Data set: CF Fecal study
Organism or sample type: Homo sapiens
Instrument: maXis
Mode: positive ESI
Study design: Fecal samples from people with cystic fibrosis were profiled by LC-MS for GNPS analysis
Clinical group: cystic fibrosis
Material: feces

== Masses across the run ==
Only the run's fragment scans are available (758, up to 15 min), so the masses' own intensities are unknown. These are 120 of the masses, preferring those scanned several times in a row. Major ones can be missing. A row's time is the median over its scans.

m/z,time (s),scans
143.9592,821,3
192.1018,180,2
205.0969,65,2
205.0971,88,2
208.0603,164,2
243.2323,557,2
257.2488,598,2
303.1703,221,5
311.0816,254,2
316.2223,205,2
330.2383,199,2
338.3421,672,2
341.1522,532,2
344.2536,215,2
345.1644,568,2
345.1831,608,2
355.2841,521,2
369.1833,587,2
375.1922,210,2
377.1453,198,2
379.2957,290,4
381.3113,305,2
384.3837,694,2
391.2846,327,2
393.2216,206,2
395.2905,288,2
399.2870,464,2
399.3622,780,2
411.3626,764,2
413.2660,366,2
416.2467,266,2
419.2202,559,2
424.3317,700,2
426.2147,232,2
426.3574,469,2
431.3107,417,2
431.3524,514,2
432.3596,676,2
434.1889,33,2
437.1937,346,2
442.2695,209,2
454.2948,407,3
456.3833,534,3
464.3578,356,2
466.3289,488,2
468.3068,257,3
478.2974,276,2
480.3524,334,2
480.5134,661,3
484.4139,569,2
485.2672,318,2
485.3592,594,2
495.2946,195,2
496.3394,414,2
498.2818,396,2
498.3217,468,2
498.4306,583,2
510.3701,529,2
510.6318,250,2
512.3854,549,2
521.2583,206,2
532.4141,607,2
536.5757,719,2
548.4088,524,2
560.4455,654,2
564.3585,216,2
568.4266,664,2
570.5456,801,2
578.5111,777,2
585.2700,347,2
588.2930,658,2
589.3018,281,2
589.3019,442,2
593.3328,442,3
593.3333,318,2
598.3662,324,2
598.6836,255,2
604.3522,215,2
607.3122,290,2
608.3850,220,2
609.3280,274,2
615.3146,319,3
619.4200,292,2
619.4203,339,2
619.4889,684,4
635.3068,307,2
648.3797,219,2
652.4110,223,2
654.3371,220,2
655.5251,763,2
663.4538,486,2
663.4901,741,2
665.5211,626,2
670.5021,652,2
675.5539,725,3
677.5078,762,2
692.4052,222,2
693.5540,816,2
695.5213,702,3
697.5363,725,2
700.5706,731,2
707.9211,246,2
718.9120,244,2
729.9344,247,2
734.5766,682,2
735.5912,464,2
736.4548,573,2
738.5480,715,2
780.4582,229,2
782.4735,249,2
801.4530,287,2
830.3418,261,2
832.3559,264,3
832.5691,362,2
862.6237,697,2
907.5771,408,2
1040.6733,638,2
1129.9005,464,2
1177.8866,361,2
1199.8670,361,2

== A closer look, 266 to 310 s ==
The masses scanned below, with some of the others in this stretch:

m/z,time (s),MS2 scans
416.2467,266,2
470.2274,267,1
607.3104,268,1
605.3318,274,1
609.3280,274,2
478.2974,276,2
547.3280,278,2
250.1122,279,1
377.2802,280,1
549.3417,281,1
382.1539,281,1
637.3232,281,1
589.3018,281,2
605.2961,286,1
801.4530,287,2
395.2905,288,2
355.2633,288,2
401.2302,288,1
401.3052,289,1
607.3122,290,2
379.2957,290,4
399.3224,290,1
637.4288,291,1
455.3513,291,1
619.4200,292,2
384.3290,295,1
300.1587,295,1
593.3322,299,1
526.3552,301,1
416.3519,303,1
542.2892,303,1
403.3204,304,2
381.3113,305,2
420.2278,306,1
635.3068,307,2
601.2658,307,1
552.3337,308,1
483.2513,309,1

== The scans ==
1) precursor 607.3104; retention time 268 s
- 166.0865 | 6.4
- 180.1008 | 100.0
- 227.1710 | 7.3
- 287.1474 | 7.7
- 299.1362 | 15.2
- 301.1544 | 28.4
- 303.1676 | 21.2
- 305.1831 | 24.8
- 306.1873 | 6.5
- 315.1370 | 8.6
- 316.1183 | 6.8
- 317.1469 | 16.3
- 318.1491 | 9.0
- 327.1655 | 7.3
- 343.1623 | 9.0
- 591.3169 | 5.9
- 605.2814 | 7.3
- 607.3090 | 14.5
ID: C33H43N4O7+; most likely C33H42N4O7 as [M+H]+. No structure assigned. Confidence 0.78. Class: Tetrapyrroles and derivatives. This scan alone may not settle the call.
Fragment ions: m/z 166.0865 C9H12NO2+; m/z 180.1008 C10H14NO2+; m/z 301.1544 C17H21N2O3+; m/z 315.1370 C22H19O2+; m/z 316.1183 C17H18NO5+; m/z 318.1491 C21H20NO2+; m/z 327.1655 C14H23N4O5+; m/z 607.3090 precursor

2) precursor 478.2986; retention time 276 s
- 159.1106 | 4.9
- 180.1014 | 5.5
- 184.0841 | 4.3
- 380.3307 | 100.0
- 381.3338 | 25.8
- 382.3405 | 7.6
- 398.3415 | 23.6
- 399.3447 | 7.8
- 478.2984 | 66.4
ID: Ion formula probably C27H44NO4S+. Confidence 0.63. Class: Steroids and steroid derivatives.
Fragment ions: m/z 180.1014 C10H14NO2+; m/z 380.3307 C27H42N+; m/z 398.3415 C27H44NO+; m/z 478.2984 precursor

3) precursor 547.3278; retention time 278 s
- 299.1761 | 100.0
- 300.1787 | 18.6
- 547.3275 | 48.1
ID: C32H43N4O4+; most likely C32H42N4O4 as [M+H]+. No structure assigned. Confidence 0.80.
Fragment ions: m/z 299.1761 C18H23N2O2+; m/z 547.3275 precursor

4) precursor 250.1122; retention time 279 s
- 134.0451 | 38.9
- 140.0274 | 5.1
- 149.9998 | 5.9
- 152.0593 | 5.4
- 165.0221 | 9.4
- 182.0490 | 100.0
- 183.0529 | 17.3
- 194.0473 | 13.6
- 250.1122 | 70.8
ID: C11H16N5S+; most likely C11H15N5S as [M+H]+. No structure assigned. Confidence 0.98. Class: Imidazopyrimidines.
Possible structures for C11H15N5S [M+H]+ (probability): N-(3-methylbut-2-enyl)-2-methylsulfanyl-7H-purin-6-amine, CSc1nc(NCC=C(C)C)c2[nH]cnc2n1: 34%; none of these: 66%
Fragment ions: m/z 134.0451 C5H4N5+; m/z 140.0274 C5H6N3S+; m/z 165.0221 C6H5N4S+; m/z 182.0490 C6H8N5S+; m/z 250.1122 precursor

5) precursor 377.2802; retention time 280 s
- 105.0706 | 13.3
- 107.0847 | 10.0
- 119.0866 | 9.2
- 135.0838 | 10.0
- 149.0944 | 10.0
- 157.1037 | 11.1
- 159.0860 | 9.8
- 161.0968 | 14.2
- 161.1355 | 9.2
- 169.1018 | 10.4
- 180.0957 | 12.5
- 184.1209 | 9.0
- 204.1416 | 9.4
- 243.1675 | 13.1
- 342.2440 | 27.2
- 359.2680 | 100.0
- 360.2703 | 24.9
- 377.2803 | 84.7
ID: Ion formula probably C22H37N2O3+. Confidence 0.89.
Possible structures for C22H36N2O3 [M+H]+ (probability): CC(=NO)C1CCC2C3CCC4CC(=NO)CCC4(C)C3C(C)(O)CC12C: 10%; none of these: 90%
Fragment ions: m/z 105.0706 C8H9+; m/z 107.0847 C8H11+; m/z 119.0866 C9H11+; m/z 161.0968 C11H13O+; m/z 169.1018 C13H13+; m/z 342.2440 C22H32NO2+; m/z 359.2680 C22H35N2O2+; m/z 377.2803 precursor

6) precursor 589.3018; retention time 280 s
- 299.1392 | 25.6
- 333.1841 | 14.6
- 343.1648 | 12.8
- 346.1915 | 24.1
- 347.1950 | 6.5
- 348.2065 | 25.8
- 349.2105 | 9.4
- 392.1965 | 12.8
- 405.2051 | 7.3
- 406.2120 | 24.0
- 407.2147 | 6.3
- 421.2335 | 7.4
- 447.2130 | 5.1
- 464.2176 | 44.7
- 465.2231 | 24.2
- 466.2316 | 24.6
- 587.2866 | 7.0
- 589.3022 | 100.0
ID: C33H41N4O6+; most likely C33H40N4O6 as [M+H]+. No structure assigned. Confidence 0.85. Class: Tetrapyrroles and derivatives.
Possible structures for C33H40N4O6 [M+H]+ (probability): CC=C1C(=CC2=NC(=Cc3[nH]c(CC4NC(=O)C(CC)=C4C)c(C)c3CCC(=O)O)C(CCC(=O)O)=C2C)NC(=O)C1C (in silico): 13%; none of these: 87%
Fragment ions: m/z 299.1392 C17H19N2O3+; m/z 333.1841 C23H25O2+; m/z 343.1648 C19H23N2O4+; m/z 346.1915 C22H24N3O+; m/z 348.2065 C22H26N3O+; m/z 392.1965 C23H26N3O3+; m/z 405.2051 C26H29O4+; m/z 406.2120 C24H28N3O3+; m/z 421.2335 C22H33N2O6+; m/z 447.2130 C28H31O5+; m/z 464.2176 C26H30N3O5+; m/z 465.2231 C26H31N3O5+•; m/z 466.2316 C26H32N3O5+; m/z 589.3022 precursor

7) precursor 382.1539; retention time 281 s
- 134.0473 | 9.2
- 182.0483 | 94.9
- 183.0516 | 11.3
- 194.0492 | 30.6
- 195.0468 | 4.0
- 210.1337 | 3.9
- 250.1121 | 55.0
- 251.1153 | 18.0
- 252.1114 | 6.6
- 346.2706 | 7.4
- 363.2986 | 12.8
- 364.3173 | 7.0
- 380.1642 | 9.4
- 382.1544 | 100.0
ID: Likely CSc1nc(NCC=C(C)C)c2ncn(C3OC(CO)C(O)C3O)c2n1 (C16H23N5O4S, [M+H]+). Confidence 0.72. Class: Purine nucleosides.
Possible structures for C16H23N5O4S [M+H]+ (probability): CSc1nc(NCC=C(C)C)c2ncn(C3OC(CO)C(O)C3O)c2n1: 72%; none of these: 28%
Fragment ions: m/z 195.0468 C10H11O2S+; m/z 210.1337 C9H16N5O+; m/z 250.1121 C11H16N5S+; m/z 382.1544 precursor

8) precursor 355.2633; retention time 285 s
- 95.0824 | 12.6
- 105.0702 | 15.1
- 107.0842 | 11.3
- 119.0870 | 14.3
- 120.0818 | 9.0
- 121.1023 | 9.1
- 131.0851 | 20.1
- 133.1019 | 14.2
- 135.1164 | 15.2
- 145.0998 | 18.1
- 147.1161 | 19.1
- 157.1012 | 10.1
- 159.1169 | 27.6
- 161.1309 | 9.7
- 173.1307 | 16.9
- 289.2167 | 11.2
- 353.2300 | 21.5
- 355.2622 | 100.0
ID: Fragments with one fitting formula: 159.1169 C12H15+, 157.1012 C12H13+, 135.1164 C10H15+, 133.1019 C10H13+, 131.0851 C10H11+, 120.0818 C8H10N+, 105.0702 C8H9+. Possible markers: 120.0818 (phenylalanine immonium).

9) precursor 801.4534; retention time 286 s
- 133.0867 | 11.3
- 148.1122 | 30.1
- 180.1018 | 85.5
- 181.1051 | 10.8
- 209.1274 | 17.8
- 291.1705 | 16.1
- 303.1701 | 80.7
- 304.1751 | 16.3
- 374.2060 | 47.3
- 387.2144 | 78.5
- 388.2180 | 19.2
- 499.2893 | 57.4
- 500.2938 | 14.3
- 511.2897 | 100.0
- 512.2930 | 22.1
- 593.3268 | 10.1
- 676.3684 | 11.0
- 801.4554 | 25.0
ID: Fragments with one fitting formula: 148.1122 C10H14N+, 133.0867 C6H13O3+.

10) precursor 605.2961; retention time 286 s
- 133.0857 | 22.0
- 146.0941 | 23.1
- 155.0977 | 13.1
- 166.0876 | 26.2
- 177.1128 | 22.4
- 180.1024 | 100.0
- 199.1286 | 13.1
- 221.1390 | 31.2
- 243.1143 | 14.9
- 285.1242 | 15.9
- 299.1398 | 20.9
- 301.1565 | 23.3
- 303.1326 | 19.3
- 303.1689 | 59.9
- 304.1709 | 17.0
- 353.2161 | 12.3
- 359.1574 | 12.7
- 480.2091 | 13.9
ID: Ion formula probably C33H41N4O7+. Confidence 0.54. Class: Tetrapyrroles and derivatives.
Fragment ions: m/z 180.1024 C10H14NO2+; m/z 243.1143 C14H15N2O2+; m/z 285.1242 C16H17N2O3+; m/z 299.1398 C17H19N2O3+; m/z 303.1326 C16H19N2O4+; m/z 303.1689 C17H23N2O3+

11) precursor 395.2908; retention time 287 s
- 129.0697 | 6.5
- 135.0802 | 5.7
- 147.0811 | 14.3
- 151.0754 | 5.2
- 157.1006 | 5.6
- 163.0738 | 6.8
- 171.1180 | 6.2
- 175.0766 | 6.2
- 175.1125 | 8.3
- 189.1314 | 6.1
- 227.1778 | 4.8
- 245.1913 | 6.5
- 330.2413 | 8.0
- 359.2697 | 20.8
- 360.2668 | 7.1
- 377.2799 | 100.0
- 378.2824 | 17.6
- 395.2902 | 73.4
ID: Ion formula probably C22H39N2O4+. Another ion of the same compound would help confirm this. Confidence 0.74.
Fragment ions: m/z 129.0697 C10H9+; m/z 135.0802 C9H11O+; m/z 147.0811 C10H11O+; m/z 151.0754 C9H11O2+; m/z 157.1006 C12H13+; m/z 175.1125 C12H15O+; m/z 245.1913 C17H25O+; m/z 330.2413 C21H32NO2+; m/z 359.2697 C22H35N2O2+; m/z 377.2799 C22H37N2O3+; m/z 395.2902 precursor

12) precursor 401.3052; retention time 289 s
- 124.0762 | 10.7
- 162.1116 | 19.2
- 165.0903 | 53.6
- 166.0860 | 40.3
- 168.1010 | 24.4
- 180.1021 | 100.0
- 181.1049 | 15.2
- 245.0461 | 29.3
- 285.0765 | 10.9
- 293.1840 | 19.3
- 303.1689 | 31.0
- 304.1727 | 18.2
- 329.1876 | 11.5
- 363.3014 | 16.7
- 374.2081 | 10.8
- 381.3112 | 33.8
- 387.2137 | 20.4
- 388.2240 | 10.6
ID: Ion formula probably C26H41O3+. Much of the strong signal is not assigned to this ion.

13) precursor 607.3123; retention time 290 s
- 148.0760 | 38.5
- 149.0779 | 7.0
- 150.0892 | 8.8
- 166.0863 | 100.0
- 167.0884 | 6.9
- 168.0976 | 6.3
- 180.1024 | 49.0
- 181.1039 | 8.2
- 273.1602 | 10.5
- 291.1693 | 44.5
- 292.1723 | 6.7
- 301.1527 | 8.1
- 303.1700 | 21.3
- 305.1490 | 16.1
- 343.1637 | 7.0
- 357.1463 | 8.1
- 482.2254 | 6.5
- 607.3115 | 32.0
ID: C33H43N4O7+; most likely C33H42N4O7 as [M+H]+. No structure assigned. Confidence 0.88. Class: Tetrapyrroles and derivatives.
Fragment ions: m/z 148.0760 C9H10NO+; m/z 166.0863 C9H12NO2+; m/z 168.0976 C4H14N3O4+; m/z 180.1024 C10H14NO2+; m/z 273.1602 C16H21N2O2+; m/z 291.1693 C16H23N2O3+; m/z 301.1527 C17H21N2O3+; m/z 303.1700 C17H23N2O3+; m/z 305.1490 C16H21N2O4+; m/z 343.1637 C19H23N2O4+; m/z 482.2254 C26H32N3O6+; m/z 607.3115 precursor

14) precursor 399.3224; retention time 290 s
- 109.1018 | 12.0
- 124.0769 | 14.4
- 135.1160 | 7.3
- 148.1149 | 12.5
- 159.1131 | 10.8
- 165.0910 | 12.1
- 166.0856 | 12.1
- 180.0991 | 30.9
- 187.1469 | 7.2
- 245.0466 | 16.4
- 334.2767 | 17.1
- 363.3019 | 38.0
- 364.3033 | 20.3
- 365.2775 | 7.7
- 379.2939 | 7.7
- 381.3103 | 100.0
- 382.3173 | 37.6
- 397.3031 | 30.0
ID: C22H43N2O4+; most likely C22H42N2O4 as [M+H]+. No structure assigned. Confidence 0.83.
Fragment ions: m/z 109.1018 C8H13+; m/z 135.1160 C10H15+; m/z 159.1131 C7H15N2O2+; m/z 165.0910 C10H13O2+; m/z 166.0856 C9H12NO2+; m/z 187.1469 C14H19+; m/z 363.3019 C22H39N2O2+; m/z 365.2775 C21H37N2O3+; m/z 381.3103 C22H41N2O3+

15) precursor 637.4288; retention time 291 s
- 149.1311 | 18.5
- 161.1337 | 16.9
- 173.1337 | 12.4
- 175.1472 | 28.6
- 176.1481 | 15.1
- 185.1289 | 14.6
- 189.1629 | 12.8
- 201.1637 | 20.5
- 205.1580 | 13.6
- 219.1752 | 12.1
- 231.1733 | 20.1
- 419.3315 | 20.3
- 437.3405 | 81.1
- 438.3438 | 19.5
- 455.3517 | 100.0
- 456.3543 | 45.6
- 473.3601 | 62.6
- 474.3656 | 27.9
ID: Ion formula probably C36H61O9+. Confidence 0.80.
Possible structures for C36H60O9 [M+H]+ (probability): CC1OC(OC2CCC3(C)C(CCC4(C)C3C(O)C=C3C5CC(C)(C)CCC5(CO)C(O)CC34C)C2(C)CO)C(O)C(O)C1O: 39%; none of these: 61%
Fragment ions: m/z 175.1472 C13H19+; m/z 189.1629 C14H21+; m/z 201.1637 C15H21+; m/z 205.1580 C14H21O+; m/z 219.1752 C15H23O+; m/z 231.1733 C16H23O+; m/z 455.3517 C30H47O3+; m/z 473.3601 C30H49O4+

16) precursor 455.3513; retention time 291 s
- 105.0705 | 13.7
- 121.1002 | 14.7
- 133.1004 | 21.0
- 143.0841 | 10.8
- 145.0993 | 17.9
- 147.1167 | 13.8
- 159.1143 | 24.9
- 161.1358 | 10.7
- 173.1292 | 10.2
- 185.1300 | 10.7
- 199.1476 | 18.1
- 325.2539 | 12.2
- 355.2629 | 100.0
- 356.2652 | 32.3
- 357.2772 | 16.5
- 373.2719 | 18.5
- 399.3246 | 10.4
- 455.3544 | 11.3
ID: Ion formula probably C30H47O3+. Confidence 0.88.
Fragment ions: m/z 105.0705 C8H9+; m/z 121.1002 C9H13+; m/z 133.1004 C10H13+; m/z 147.1167 C11H15+; m/z 199.1476 C15H19+; m/z 325.2539 C23H33O+; m/z 355.2629 C24H35O2+; m/z 357.2772 C24H37O2+; m/z 373.2719 C24H37O3+; m/z 399.3246 C27H43O2+; m/z 455.3544 precursor

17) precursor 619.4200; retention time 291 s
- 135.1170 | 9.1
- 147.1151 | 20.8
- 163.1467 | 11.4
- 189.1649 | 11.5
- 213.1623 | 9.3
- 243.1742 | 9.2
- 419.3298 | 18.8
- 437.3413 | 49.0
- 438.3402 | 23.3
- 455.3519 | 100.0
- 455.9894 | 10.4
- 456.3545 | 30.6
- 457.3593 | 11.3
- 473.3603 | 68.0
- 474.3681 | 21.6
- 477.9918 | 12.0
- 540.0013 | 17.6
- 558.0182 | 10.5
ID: C36H59O8+; most likely C36H58O8 as [M+H]+. No structure assigned. Confidence 0.76.
Fragment ions: m/z 135.1170 C10H15+; m/z 189.1649 C14H21+; m/z 213.1623 C16H21+; m/z 243.1742 C17H23O+; m/z 437.3413 C30H45O2+; m/z 455.3519 C30H47O3+; m/z 473.3603 C30H49O4+; m/z 474.3681 C30H50O4+•

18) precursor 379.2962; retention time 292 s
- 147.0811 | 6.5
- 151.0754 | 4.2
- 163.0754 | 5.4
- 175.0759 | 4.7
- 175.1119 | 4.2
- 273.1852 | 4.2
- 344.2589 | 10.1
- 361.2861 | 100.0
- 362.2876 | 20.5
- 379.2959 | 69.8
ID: Ion formula probably C22H39N2O3+. Confidence 0.81.
Fragment ions: m/z 147.0811 C10H11O+; m/z 151.0754 C9H11O2+; m/z 163.0754 C10H11O2+; m/z 175.0759 C11H11O2+; m/z 175.1119 C12H15O+; m/z 344.2589 C22H34NO2+; m/z 361.2861 C22H37N2O2+; m/z 379.2959 precursor

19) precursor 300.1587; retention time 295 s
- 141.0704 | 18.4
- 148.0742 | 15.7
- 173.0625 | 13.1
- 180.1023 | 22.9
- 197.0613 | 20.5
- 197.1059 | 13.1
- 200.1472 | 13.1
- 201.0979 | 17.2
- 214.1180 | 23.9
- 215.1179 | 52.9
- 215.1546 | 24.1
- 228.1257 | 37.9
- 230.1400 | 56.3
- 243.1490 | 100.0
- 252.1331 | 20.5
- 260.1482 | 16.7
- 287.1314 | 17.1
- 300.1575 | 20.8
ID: Composition C18H22NO3+; not identified further. This scan alone may not settle the call. Much of the strong signal is not assigned to this ion.

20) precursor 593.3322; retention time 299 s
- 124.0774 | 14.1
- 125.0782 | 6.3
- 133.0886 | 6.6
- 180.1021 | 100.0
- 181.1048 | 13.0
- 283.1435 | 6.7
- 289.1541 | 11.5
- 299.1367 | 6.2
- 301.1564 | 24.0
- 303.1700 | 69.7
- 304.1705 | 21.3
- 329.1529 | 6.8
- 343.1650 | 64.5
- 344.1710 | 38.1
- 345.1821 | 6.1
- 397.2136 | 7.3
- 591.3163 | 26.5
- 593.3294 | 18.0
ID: C33H45N4O6+; most likely C33H44N4O6 as [M+H]+. No structure assigned. Confidence 0.95. Class: Tetrapyrroles and derivatives.
Possible structures for C33H44N4O6 [M+H]+ (probability): Urobilinogen, CCC1=C(C)C(Cc2[nH]c(Cc3[nH]c(CC4NC(=O)C(C)=C4CC)c(C)c3CCC(=O)O)c(CCC(=O)O)c2C)NC1=O: 47%; CCC1=C(C)C(Cc2[nH]c(Cc3[nH]c(CC4NC(=O)C(CC)=C4C)c(C)c3CCC(=O)O)c(CCC(=O)O)c2C)NC1=O: 14%; none of these: 39%
Fragment ions: m/z 180.1021 C10H14NO2+; m/z 283.1435 C17H19N2O2+; m/z 289.1541 C16H21N2O3+; m/z 303.1700 C17H23N2O3+; m/z 329.1529 C23H21O2+; m/z 343.1650 C19H23N2O4+; m/z 345.1821 C19H25N2O4+; m/z 593.3294 precursor

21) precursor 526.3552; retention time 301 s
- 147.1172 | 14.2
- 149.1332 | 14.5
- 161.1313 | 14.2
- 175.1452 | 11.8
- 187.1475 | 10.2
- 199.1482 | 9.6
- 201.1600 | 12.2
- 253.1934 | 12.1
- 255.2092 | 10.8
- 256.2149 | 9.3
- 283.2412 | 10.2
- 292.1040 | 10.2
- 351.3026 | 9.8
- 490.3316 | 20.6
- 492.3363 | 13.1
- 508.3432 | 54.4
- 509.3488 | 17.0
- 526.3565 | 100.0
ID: Ion formula probably C29H52NO5S+. Confidence 0.80.
Fragment ions: m/z 147.1172 C11H15+; m/z 149.1332 C11H17+; m/z 161.1313 C12H17+; m/z 187.1475 C14H19+; m/z 199.1482 C15H19+; m/z 253.1934 C19H25+; m/z 255.2092 C19H27+; m/z 283.2412 C21H31+; m/z 351.3026 C26H39+; m/z 490.3316 C29H48NO3S+; m/z 508.3432 C29H50NO4S+; m/z 526.3565 precursor

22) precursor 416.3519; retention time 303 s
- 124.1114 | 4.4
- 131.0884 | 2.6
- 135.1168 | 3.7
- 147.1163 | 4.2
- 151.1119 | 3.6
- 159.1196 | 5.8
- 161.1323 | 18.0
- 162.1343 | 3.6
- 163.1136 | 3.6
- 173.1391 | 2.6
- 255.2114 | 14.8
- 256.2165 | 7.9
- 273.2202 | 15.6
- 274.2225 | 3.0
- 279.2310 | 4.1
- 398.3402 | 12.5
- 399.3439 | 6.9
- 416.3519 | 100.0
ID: Level 3: C27H45NO2 | [M+H]+ | Tomatidine or isomer | C1C(O)CCC2(C)C1CCC1C2CCC2(C)C1CC1OC3(CCC(C)CN3)C(C)C12. (Lipids and lipid-like molecules / Steroids and steroid derivatives).
Fragment ions: m/z 161.1323 C12H17+; m/z 255.2114 C19H27+; m/z 256.2165 C19H28+•; m/z 273.2202 C19H29O+; m/z 398.3402 C27H44NO+; m/z 416.3519 precursor

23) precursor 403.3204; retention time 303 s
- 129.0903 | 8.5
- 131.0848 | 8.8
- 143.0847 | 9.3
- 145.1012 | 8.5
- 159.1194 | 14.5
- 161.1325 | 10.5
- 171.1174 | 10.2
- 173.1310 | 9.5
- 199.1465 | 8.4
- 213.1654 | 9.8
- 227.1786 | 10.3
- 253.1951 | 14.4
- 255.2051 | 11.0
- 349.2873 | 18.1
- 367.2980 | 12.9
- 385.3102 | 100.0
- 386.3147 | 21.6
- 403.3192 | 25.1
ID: Composition C26H43O3+; not identified further. Confidence 1.00. Class: Steroids and steroid derivatives.
Fragment ions: m/z 129.0903 C7H13O2+; m/z 131.0848 C10H11+; m/z 143.0847 C11H11+; m/z 145.1012 C11H13+; m/z 161.1325 C12H17+; m/z 171.1174 C13H15+; m/z 227.1786 C17H23+; m/z 349.2873 C26H37+; m/z 367.2980 C26H39O+; m/z 385.3102 C26H41O2+; m/z 403.3192 precursor

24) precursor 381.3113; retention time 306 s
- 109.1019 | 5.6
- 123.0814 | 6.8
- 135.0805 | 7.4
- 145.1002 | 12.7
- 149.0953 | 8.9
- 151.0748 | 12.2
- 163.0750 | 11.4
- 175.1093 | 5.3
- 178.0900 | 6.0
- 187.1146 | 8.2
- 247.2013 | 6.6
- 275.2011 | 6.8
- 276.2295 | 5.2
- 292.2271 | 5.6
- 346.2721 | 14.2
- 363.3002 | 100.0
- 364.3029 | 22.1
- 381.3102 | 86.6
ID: Ion formula probably C22H41N2O3+. Confidence 0.55.
Fragment ions: m/z 109.1019 C8H13+; m/z 123.0814 C8H11O+; m/z 135.0805 C9H11O+; m/z 145.1002 C11H13+; m/z 149.0953 C10H13O+; m/z 151.0748 C9H11O2+; m/z 163.0750 C10H11O2+; m/z 247.2013 C12H27N2O3+; m/z 292.2271 C18H30NO2+; m/z 346.2721 C22H36NO2+; m/z 363.3002 C22H39N2O2+; m/z 381.3102 precursor

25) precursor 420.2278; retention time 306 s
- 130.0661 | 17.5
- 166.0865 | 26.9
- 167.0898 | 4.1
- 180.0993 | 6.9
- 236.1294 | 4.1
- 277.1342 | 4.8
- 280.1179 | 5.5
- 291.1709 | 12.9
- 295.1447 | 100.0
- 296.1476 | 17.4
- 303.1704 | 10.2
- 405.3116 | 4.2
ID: Ion formula probably C25H30N3O3+. Confidence 0.61.
Fragment ions: m/z 130.0661 C9H8N+; m/z 166.0865 C9H12NO2+; m/z 236.1294 C13H18NO3+; m/z 277.1342 C18H17N2O+; m/z 291.1709 C16H23N2O3+; m/z 295.1447 C18H19N2O2+; m/z 303.1704 C17H23N2O3+

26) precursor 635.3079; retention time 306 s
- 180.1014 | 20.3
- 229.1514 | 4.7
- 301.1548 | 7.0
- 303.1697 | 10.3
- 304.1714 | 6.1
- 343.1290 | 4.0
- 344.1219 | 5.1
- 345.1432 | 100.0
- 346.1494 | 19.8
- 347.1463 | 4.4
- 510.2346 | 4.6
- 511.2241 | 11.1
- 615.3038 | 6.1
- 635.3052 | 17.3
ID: C34H43N4O8+; most likely C34H42N4O8 as [M+H]+. No structure assigned. Confidence 0.83.
Fragment ions: m/z 180.1014 C10H14NO2+; m/z 301.1548 C17H21N2O3+; m/z 303.1697 C17H23N2O3+; m/z 304.1714 C21H22NO+; m/z 343.1290 C18H19N2O5+; m/z 344.1219 C17H18N3O5+; m/z 345.1432 C18H21N2O5+; m/z 511.2241 C31H31N2O5+; m/z 635.3052 precursor

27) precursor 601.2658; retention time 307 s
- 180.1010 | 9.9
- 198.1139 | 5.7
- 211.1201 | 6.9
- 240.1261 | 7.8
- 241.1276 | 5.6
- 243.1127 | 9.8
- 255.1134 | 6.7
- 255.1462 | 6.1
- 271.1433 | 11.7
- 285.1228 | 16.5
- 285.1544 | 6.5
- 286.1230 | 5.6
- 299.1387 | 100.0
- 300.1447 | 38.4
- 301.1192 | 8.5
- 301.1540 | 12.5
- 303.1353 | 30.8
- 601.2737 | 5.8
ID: C33H37N4O7+; most likely C33H36N4O7 as [M+H]+. No structure assigned. Confidence 0.90. Class: Tetrapyrroles and derivatives.
Fragment ions: m/z 180.1010 C10H14NO2+; m/z 243.1127 C14H15N2O2+; m/z 255.1134 C15H15N2O2+; m/z 271.1433 C16H19N2O2+; m/z 285.1228 C16H17N2O3+; m/z 285.1544 C12H21N4O4+; m/z 286.1230 C20H16NO+; m/z 299.1387 C17H19N2O3+; m/z 301.1192 C16H17N2O4+; m/z 301.1540 C17H21N2O3+; m/z 303.1353 C16H19N2O4+

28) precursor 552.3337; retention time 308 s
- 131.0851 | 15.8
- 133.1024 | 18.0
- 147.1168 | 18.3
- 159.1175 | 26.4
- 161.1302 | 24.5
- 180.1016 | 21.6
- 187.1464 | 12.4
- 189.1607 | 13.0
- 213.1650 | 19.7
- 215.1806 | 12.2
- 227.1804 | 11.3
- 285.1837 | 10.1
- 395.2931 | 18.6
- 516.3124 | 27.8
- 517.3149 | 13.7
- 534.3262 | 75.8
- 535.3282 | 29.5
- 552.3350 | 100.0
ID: Ion formula probably C30H50NO6S+. This scan alone may not settle the call. Confidence 0.76.
Fragment ions: m/z 131.0851 C10H11+; m/z 147.1168 C11H15+; m/z 159.1175 C12H15+; m/z 180.1016 C10H14NO2+; m/z 213.1650 C16H21+; m/z 215.1806 C16H23+; m/z 227.1804 C17H23+; m/z 285.1837 C19H25O2+; m/z 395.2931 C27H39O2+; m/z 516.3124 C30H46NO4S+; m/z 534.3262 C30H48NO5S+; m/z 552.3350 precursor

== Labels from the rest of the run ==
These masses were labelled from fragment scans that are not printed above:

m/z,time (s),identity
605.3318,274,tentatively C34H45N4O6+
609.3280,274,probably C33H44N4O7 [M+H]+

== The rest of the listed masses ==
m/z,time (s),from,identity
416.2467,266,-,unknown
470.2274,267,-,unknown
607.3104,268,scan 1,probably C33H42N4O7 [M+H]+
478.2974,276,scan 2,tentatively C27H44NO4S+
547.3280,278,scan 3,probably C32H42N4O4 [M+H]+
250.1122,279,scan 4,probably C11H15N5S [M+H]+
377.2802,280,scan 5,tentatively C22H37N2O3+
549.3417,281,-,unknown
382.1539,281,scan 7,"likely CSc1nc(NCC=C(C)C)c2ncn(C3OC(CO)C(O)C3O)c2n1, C16H23N5O4S [M+H]+"
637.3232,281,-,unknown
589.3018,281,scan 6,probably C33H40N4O6 [M+H]+
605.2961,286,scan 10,tentatively C33H41N4O7+
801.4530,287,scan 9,unknown
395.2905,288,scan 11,tentatively C22H39N2O4+
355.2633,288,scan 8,unknown
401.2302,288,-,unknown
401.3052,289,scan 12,tentatively C26H41O3+ (the spectrum may be mixed)
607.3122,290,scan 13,probably C33H42N4O7 [M+H]+
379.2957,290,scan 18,tentatively C22H39N2O3+
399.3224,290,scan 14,probably C22H42N2O4 [M+H]+
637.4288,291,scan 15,tentatively C36H61O9+
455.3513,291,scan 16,tentatively C30H47O3+
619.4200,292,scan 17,probably C36H58O8 [M+H]+
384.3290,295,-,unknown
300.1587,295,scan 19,probably C18H22NO3+ (the spectrum may be mixed)
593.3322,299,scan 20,probably C33H44N4O6 [M+H]+
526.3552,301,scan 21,tentatively C29H52NO5S+
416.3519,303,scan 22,"tentatively Tomatidine or an isomer, C27H45NO2 [M+H]+"
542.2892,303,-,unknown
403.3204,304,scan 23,C26H43O3+
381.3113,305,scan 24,tentatively C22H41N2O3+
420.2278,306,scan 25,tentatively C25H30N3O3+
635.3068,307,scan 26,probably C34H42N4O8 [M+H]+
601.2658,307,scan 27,probably C33H36N4O7 [M+H]+
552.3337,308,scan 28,tentatively C30H50NO6S+
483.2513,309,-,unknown